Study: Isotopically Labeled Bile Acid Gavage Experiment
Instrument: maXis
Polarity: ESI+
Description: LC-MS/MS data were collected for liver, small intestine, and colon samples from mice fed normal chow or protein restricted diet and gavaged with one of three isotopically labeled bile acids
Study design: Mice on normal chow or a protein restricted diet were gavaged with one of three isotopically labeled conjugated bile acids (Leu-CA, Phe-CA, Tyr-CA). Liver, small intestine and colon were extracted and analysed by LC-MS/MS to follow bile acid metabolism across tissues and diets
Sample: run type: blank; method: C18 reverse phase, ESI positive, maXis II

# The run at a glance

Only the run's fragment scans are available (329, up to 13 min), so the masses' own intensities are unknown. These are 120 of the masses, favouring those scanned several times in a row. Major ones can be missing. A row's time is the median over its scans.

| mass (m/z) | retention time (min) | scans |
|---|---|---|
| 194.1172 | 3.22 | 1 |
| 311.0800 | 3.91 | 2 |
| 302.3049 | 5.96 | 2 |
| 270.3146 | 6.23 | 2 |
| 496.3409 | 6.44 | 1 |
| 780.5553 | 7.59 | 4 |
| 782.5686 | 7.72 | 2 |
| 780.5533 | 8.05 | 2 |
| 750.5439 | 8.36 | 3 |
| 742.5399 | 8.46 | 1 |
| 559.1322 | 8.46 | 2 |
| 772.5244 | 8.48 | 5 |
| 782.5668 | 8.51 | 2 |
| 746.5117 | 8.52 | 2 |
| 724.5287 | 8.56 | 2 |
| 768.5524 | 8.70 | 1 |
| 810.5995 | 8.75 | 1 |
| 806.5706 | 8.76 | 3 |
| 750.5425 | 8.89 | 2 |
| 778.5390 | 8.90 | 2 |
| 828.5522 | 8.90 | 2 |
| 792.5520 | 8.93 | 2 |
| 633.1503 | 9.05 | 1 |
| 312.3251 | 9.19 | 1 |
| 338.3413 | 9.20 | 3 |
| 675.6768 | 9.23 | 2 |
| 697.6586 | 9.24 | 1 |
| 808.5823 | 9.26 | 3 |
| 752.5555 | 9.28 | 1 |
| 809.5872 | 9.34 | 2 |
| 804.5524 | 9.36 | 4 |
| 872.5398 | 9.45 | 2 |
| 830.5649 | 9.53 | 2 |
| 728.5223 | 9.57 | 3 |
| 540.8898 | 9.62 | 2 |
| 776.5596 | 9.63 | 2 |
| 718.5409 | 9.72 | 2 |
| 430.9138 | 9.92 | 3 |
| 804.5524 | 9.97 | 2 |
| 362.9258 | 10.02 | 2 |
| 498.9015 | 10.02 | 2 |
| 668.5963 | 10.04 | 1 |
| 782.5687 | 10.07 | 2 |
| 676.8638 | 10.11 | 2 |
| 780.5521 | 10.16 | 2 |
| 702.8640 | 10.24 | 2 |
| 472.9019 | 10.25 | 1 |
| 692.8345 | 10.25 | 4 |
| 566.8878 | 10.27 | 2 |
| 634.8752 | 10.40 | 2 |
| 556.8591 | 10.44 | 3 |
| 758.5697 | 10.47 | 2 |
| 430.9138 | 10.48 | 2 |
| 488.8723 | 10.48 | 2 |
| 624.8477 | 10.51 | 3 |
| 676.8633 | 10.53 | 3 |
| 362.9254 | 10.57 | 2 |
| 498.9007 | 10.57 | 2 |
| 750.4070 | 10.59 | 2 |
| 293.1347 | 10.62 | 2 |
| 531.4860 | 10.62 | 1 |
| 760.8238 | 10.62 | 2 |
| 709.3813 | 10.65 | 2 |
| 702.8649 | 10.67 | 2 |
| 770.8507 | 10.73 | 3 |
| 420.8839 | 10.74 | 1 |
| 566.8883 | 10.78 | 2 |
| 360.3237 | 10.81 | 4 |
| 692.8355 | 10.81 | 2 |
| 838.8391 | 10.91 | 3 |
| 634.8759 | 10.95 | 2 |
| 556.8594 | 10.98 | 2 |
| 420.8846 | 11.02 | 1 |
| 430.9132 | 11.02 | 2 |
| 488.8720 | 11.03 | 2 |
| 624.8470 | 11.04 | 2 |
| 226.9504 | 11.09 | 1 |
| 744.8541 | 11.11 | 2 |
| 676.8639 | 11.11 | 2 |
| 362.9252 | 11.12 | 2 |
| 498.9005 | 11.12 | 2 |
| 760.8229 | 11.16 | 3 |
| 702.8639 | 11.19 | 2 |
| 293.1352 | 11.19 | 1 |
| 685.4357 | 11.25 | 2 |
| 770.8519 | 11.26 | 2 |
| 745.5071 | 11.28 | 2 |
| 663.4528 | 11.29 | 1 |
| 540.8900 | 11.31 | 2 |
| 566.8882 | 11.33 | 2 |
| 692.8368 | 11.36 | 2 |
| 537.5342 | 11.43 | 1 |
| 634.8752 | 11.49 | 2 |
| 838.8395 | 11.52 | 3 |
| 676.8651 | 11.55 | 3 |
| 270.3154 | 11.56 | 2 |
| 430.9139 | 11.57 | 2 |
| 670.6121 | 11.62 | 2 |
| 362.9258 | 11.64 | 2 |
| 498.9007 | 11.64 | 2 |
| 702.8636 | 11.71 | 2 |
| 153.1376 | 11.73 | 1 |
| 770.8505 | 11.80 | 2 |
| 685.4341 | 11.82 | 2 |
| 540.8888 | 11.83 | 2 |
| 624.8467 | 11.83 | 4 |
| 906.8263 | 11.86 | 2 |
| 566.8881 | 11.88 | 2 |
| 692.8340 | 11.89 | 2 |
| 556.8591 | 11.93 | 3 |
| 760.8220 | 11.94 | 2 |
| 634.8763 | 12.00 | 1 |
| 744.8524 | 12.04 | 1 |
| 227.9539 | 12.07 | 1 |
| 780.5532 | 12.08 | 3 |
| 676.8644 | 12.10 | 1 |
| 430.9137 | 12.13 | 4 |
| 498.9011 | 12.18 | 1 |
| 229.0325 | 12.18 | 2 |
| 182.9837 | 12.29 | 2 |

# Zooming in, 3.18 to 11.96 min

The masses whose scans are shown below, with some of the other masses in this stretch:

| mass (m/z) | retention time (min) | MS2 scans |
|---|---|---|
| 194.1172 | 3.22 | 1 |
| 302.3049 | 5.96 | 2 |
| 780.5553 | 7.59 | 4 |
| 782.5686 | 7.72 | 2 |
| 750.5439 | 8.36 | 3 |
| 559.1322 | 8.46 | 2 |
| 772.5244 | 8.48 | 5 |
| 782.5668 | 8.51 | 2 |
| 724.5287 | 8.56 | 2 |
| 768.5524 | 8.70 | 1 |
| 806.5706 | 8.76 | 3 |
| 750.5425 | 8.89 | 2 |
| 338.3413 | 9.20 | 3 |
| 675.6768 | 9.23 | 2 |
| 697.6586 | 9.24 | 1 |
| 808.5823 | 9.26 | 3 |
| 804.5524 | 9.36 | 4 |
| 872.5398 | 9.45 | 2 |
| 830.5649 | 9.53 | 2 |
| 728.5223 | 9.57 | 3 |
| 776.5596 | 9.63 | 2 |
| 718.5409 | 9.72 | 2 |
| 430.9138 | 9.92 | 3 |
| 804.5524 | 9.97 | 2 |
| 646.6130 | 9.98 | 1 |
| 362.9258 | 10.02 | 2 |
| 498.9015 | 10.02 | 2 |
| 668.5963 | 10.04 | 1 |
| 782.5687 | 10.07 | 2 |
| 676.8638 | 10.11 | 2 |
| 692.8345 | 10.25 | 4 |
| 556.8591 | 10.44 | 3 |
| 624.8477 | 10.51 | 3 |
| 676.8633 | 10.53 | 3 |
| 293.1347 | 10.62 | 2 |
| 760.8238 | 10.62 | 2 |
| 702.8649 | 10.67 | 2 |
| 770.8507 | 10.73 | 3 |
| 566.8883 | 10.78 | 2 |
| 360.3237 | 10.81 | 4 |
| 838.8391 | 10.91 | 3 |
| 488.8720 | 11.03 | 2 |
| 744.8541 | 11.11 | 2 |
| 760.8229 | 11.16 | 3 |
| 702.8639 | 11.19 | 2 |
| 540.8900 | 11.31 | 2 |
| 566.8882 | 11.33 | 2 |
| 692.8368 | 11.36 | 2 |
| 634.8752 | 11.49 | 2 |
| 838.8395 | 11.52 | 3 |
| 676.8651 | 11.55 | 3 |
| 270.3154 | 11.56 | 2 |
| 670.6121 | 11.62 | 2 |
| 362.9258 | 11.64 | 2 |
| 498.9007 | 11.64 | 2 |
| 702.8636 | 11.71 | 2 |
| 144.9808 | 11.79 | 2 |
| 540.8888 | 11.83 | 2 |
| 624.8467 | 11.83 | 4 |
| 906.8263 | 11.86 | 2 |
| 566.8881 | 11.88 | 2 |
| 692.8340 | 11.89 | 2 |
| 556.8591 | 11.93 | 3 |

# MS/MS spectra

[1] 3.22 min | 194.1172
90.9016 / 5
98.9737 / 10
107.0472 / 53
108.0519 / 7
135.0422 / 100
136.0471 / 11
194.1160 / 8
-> Tentative composition C11H16NO2+. This spectrum alone may not be enough to confirm it. Much of the strong signal is not assigned to this ion.

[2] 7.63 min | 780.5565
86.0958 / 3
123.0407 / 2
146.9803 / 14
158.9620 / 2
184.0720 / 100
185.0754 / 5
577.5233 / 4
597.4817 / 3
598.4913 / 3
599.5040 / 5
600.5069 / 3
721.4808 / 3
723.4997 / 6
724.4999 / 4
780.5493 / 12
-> C44H79NO8P+; most likely C44H78NO8P as [M+H]+. No structure assigned. Class: Glycerophospholipids.
Peak formulas, by exact mass:
184.0720 C5H15NO4P+
599.5040 C39H67O4+
780.5493 C44H79NO8P+ (precursor)

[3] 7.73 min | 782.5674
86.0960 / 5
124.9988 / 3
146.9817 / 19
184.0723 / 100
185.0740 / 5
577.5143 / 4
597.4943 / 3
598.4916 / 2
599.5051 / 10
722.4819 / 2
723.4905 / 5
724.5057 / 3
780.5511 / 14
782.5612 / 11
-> C42H82NO8P, [M+Na]+: PC 34:1 or an isomer (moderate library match). Only the total of carbons and double bonds is known.
Peak formulas, by exact mass:
146.9817 C2H5NaO4P+
599.5051 C39H67O4+
723.4905 C39H73NaO8P+ loss of C3H9N
782.5612 C42H82NNaO8P+ (precursor)

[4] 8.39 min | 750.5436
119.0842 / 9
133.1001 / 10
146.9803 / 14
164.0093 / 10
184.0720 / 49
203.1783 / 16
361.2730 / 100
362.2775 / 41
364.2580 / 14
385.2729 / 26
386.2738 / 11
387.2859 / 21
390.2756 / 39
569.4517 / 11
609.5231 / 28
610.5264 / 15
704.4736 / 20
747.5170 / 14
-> Composition C43H77NO7P+; not identified further. Class: Glycerophospholipids.
Peak formulas, by exact mass:
133.1001 C10H13+
164.0093 C4H7NO4P+
184.0720 C5H15NO4P+
203.1783 C15H23+
361.2730 C23H37O3+
364.2580 C22H36O4+•
385.2729 C25H37O3+
390.2756 C20H41NO4P+
569.4517 C30H66O7P+
609.5231 C41H69O3+
704.4736 C41H69O7P+•

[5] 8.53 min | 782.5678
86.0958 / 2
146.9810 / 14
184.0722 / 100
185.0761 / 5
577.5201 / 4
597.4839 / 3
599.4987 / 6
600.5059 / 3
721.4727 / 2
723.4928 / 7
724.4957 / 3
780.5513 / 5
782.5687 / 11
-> C42H82NO8P, seen as [M+Na]+: PC 34:1. Only the total of carbons and double bonds is known.
Peak formulas, by exact mass:
146.9810 C2H5NaO4P+
723.4928 C39H73NaO8P+ loss of C3H9N
782.5687 C42H82NNaO8P+ (precursor)

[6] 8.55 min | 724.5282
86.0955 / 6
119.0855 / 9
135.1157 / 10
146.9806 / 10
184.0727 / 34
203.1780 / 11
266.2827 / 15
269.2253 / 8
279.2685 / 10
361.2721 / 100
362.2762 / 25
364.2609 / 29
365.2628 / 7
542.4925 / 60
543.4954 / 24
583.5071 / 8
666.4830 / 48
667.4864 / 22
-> Composition C41H75NO7P+; not identified further. Class: Glycerophospholipids.
Peak formulas, by exact mass:
86.0955 C5H12N+
119.0855 C9H11+
135.1157 C10H15+
184.0727 C5H15NO4P+
203.1780 C15H23+
266.2827 C18H36N+
269.2253 C20H29+
279.2685 C19H35O+
361.2721 C23H37O3+
542.4925 C36H64NO2+
583.5071 C39H67O3+
666.4830 C38H69NO6P+ loss of C3H6O

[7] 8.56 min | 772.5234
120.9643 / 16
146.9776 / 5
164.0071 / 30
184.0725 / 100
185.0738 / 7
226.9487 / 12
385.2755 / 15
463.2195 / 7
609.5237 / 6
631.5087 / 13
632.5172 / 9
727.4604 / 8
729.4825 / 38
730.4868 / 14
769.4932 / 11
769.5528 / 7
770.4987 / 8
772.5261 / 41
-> Tentative composition C43H76NNaO7P+. Class: Glycerophospholipids. Another ion of the same compound would help confirm this.
Peak formulas, by exact mass:
164.0071 C2H8NNaO4P+
385.2755 C28H35N+•
463.2195 C23H37NaO6P+
609.5237 C41H69O3+
631.5087 C39H70NO3P+•
632.5172 C39H71NO3P+
729.4825 C41H71NaO7P+ loss of C2H5N
772.5261 C43H76NNaO7P+ (precursor)

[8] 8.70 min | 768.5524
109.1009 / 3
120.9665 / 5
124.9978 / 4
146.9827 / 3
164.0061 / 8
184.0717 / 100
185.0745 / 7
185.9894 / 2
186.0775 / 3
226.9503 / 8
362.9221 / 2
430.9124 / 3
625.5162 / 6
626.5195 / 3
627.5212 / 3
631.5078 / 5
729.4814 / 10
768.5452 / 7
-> Composition C43H79NO8P+; not identified further. Class: Glycerophospholipids.
Peak formulas, by exact mass:
768.5452 C43H79NO8P+ (precursor)

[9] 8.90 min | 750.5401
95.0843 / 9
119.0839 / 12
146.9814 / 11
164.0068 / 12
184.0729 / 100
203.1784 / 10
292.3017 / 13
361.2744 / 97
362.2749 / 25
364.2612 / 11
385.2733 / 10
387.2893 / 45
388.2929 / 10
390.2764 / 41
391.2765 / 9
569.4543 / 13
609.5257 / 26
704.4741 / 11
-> Composition C43H77NO7P+; not identified further. Class: Glycerophospholipids.
Peak formulas, by exact mass:
95.0843 C7H11+
184.0729 C5H15NO4P+
203.1784 C15H23+
361.2744 C23H37O3+
385.2733 C25H37O3+
387.2893 C25H39O3+
609.5257 C41H69O3+
704.4741 C41H69O7P+•

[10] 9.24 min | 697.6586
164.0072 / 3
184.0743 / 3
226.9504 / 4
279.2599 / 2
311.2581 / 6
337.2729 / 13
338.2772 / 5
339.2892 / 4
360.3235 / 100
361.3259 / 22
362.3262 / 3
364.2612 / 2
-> Composition C44H86N2NaO2+; not identified further. This scan alone may not settle the call.

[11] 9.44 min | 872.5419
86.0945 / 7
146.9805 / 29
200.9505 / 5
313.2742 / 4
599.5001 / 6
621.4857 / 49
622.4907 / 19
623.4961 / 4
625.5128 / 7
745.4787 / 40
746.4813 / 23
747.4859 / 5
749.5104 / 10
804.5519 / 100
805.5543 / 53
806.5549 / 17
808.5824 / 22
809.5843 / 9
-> Tentative composition C47H80NNaO10P+. Another ion of the same compound would help confirm this.
Peak formulas, by exact mass:
146.9805 C2H5NaO4P+
313.2742 C19H37O3+

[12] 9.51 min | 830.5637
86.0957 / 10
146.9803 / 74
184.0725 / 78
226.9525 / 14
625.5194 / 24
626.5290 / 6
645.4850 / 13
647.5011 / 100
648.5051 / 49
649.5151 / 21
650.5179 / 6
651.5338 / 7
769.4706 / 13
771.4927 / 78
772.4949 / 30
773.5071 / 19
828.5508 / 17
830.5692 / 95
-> [M+Na]+ of PC 38:5, C46H82NO8P.
Peak formulas, by exact mass:
86.0957 C5H12N+
625.5194 C41H69O4+
771.4927 C43H73NaO8P+ loss of C3H9N
773.5071 C43H75NaO8P+ loss of C3H7N
830.5692 C46H82NNaO8P+ (precursor)

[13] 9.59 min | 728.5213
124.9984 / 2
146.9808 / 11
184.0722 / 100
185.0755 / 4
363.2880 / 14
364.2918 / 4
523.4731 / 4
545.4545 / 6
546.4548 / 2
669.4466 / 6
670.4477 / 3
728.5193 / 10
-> Tentative composition C38H76NNaO8P+. Class: Glycerophospholipids.
Peak formulas, by exact mass:
146.9808 C2H5NaO4P+
669.4466 C35H67NaO8P+ loss of C3H9N
728.5193 C38H76NNaO8P+ (precursor)

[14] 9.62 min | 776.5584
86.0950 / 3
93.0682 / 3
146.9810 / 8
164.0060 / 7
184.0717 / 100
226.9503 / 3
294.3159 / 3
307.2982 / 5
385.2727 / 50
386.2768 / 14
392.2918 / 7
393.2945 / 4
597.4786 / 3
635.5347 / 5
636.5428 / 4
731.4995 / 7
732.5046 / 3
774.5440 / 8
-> Composition C45H79NO7P+; not identified further. Class: Glycerophospholipids.
Peak formulas, by exact mass:
307.2982 C21H39O+
385.2727 C25H37O3+
731.4995 C43H72O7P+ loss of C2H7N

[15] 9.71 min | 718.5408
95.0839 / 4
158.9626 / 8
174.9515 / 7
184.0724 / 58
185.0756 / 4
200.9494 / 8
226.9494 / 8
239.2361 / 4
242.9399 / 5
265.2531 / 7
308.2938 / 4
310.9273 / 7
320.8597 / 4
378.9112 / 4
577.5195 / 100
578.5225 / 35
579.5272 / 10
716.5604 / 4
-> Composition C39H77NO8P+; not identified further. Class: Glycerophospholipids.
Peak formulas, by exact mass:
184.0724 C5H15NO4P+
265.2531 C18H33O+
308.2938 C20H38NO+
577.5195 C37H69O4+

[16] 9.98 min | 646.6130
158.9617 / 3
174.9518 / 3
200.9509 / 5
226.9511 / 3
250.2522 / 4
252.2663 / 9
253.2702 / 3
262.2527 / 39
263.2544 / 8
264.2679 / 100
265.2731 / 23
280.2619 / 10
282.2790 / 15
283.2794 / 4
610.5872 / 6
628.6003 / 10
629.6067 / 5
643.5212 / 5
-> [M+H]+ of Cer 42:3;O2, C42H79NO3 (rule-based lipid annotation).
Peak formulas, by exact mass:
250.2522 C17H32N+
262.2527 C18H32N+
264.2679 C18H34N+
280.2619 C18H34NO+
282.2790 C18H36NO+
610.5872 C42H76NO+ loss of 2 H2O
628.6003 C42H78NO2+ loss of H2O

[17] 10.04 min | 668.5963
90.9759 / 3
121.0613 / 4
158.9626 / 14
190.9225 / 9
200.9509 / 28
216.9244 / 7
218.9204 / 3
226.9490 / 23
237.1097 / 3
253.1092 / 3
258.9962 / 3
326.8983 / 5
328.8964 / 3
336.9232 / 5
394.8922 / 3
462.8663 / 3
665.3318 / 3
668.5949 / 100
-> Comes out with scan 16, and together they fit one molecule, C42H79NO3, as [M+H]+ there and [M+Na]+ here. That would make the ion C42H79NNaO3+.

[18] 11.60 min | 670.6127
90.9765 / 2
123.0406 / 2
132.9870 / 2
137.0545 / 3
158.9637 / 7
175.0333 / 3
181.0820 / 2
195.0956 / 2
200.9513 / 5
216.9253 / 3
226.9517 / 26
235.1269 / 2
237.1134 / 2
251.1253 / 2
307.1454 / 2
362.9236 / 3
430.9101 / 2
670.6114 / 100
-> Composition C42H81NNaO3+; not identified further. Another ion of the same compound would help confirm this.

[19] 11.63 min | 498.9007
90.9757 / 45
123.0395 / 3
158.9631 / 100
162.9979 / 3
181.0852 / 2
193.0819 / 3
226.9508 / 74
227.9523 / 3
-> Likely salt cluster ion.

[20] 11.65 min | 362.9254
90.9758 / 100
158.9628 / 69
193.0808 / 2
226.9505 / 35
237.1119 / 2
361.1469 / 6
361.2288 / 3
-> Likely salt cluster ion.

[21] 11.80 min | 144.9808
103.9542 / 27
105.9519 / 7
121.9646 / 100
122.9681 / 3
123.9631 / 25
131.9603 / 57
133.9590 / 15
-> Likely inorganic or metal-containing ion.

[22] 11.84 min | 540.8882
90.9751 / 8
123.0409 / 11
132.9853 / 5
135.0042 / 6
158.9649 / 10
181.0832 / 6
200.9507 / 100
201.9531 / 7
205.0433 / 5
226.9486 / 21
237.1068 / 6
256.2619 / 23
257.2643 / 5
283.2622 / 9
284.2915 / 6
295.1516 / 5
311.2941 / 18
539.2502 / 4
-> Likely inorganic or metal-containing ion. This scan alone may not settle the call.

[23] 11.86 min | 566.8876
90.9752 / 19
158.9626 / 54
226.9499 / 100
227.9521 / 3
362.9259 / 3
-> Likely salt cluster ion.

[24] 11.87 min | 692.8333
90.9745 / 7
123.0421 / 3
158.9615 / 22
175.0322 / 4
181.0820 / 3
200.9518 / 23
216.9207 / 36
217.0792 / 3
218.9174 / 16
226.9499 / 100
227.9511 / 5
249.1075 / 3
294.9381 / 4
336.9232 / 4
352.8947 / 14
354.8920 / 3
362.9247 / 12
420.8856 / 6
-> Likely inorganic or metal-containing ion.

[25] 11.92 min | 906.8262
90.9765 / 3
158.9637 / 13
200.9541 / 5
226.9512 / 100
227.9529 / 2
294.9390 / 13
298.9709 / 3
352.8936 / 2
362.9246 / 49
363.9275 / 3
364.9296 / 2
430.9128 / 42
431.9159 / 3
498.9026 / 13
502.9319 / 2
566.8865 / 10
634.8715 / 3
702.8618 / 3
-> Likely salt cluster ion.

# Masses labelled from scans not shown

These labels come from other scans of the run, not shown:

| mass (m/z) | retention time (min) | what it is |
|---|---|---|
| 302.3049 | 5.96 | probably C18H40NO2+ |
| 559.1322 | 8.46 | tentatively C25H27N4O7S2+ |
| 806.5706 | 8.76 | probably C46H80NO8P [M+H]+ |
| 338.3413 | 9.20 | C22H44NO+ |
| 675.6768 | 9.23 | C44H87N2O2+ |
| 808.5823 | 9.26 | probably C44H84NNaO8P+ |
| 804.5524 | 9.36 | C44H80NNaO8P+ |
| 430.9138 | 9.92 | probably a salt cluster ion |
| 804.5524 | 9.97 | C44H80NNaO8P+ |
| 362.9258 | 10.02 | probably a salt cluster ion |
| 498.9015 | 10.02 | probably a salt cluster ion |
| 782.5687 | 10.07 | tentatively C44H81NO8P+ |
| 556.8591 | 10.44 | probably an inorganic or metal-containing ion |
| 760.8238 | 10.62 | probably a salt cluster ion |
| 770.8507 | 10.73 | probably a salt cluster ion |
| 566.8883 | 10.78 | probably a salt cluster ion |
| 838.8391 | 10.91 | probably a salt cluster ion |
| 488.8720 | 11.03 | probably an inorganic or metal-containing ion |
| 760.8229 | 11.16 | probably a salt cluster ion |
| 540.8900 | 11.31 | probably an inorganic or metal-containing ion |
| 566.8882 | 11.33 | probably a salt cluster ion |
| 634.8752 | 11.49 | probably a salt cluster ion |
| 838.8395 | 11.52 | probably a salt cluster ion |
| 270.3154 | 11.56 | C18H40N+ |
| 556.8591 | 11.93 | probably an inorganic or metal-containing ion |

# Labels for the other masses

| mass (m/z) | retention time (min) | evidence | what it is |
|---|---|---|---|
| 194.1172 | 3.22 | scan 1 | tentatively C11H16NO2+ (the spectrum may be mixed) |
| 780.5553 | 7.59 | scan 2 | probably C44H78NO8P [M+H]+ |
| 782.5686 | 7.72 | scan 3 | tentatively PC 34:1 or an isomer, C42H82NO8P [M+Na]+ |
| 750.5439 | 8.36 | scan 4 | C43H77NO7P+ |
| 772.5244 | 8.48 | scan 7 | tentatively C43H76NNaO7P+ |
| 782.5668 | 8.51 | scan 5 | putatively PC 34:1, C42H82NO8P [M+Na]+ |
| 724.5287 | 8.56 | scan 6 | C41H75NO7P+ |
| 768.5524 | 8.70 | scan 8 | C43H79NO8P+ |
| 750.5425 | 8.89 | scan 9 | C43H77NO7P+ |
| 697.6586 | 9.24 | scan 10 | probably C44H86N2NaO2+ |
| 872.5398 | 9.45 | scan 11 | tentatively C47H80NNaO10P+ |
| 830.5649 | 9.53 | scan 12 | PC 38:5, C46H82NO8P [M+Na]+ |
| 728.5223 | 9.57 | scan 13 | tentatively C38H76NNaO8P+ |
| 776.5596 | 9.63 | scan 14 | C45H79NO7P+ |
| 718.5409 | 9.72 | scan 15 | C39H77NO8P+ |
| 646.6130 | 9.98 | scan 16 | Cer 42:3;O2, C42H79NO3 [M+H]+ |
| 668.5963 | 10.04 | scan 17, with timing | probably [M+Na]+ of the molecule that gives 646.6130 (Cer 42:3;O2) |
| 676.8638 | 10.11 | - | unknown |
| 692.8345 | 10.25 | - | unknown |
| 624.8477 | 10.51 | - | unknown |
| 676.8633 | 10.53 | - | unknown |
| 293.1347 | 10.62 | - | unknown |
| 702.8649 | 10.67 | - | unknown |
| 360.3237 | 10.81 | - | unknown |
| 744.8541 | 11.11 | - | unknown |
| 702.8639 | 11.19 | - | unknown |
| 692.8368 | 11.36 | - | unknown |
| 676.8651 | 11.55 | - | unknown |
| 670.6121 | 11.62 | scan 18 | probably C42H81NNaO3+ |
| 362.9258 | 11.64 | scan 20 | probably a salt cluster ion |
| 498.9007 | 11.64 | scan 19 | probably a salt cluster ion |
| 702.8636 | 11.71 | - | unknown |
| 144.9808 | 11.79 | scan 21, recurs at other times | probably an inorganic or metal-containing ion (perhaps background, or a peak's tail) |
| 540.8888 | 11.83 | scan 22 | probably an inorganic or metal-containing ion |
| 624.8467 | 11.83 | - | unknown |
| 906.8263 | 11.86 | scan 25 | probably a salt cluster ion |
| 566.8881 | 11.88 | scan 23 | probably a salt cluster ion |
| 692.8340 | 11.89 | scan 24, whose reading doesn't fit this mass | unknown |

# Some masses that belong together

- At 9.98 min, 2 masses probably come from one molecule, Cer 42:3;O2 (C42H79NO3): 646.6130 [M+H]+ and 668.5963 [M+Na]+.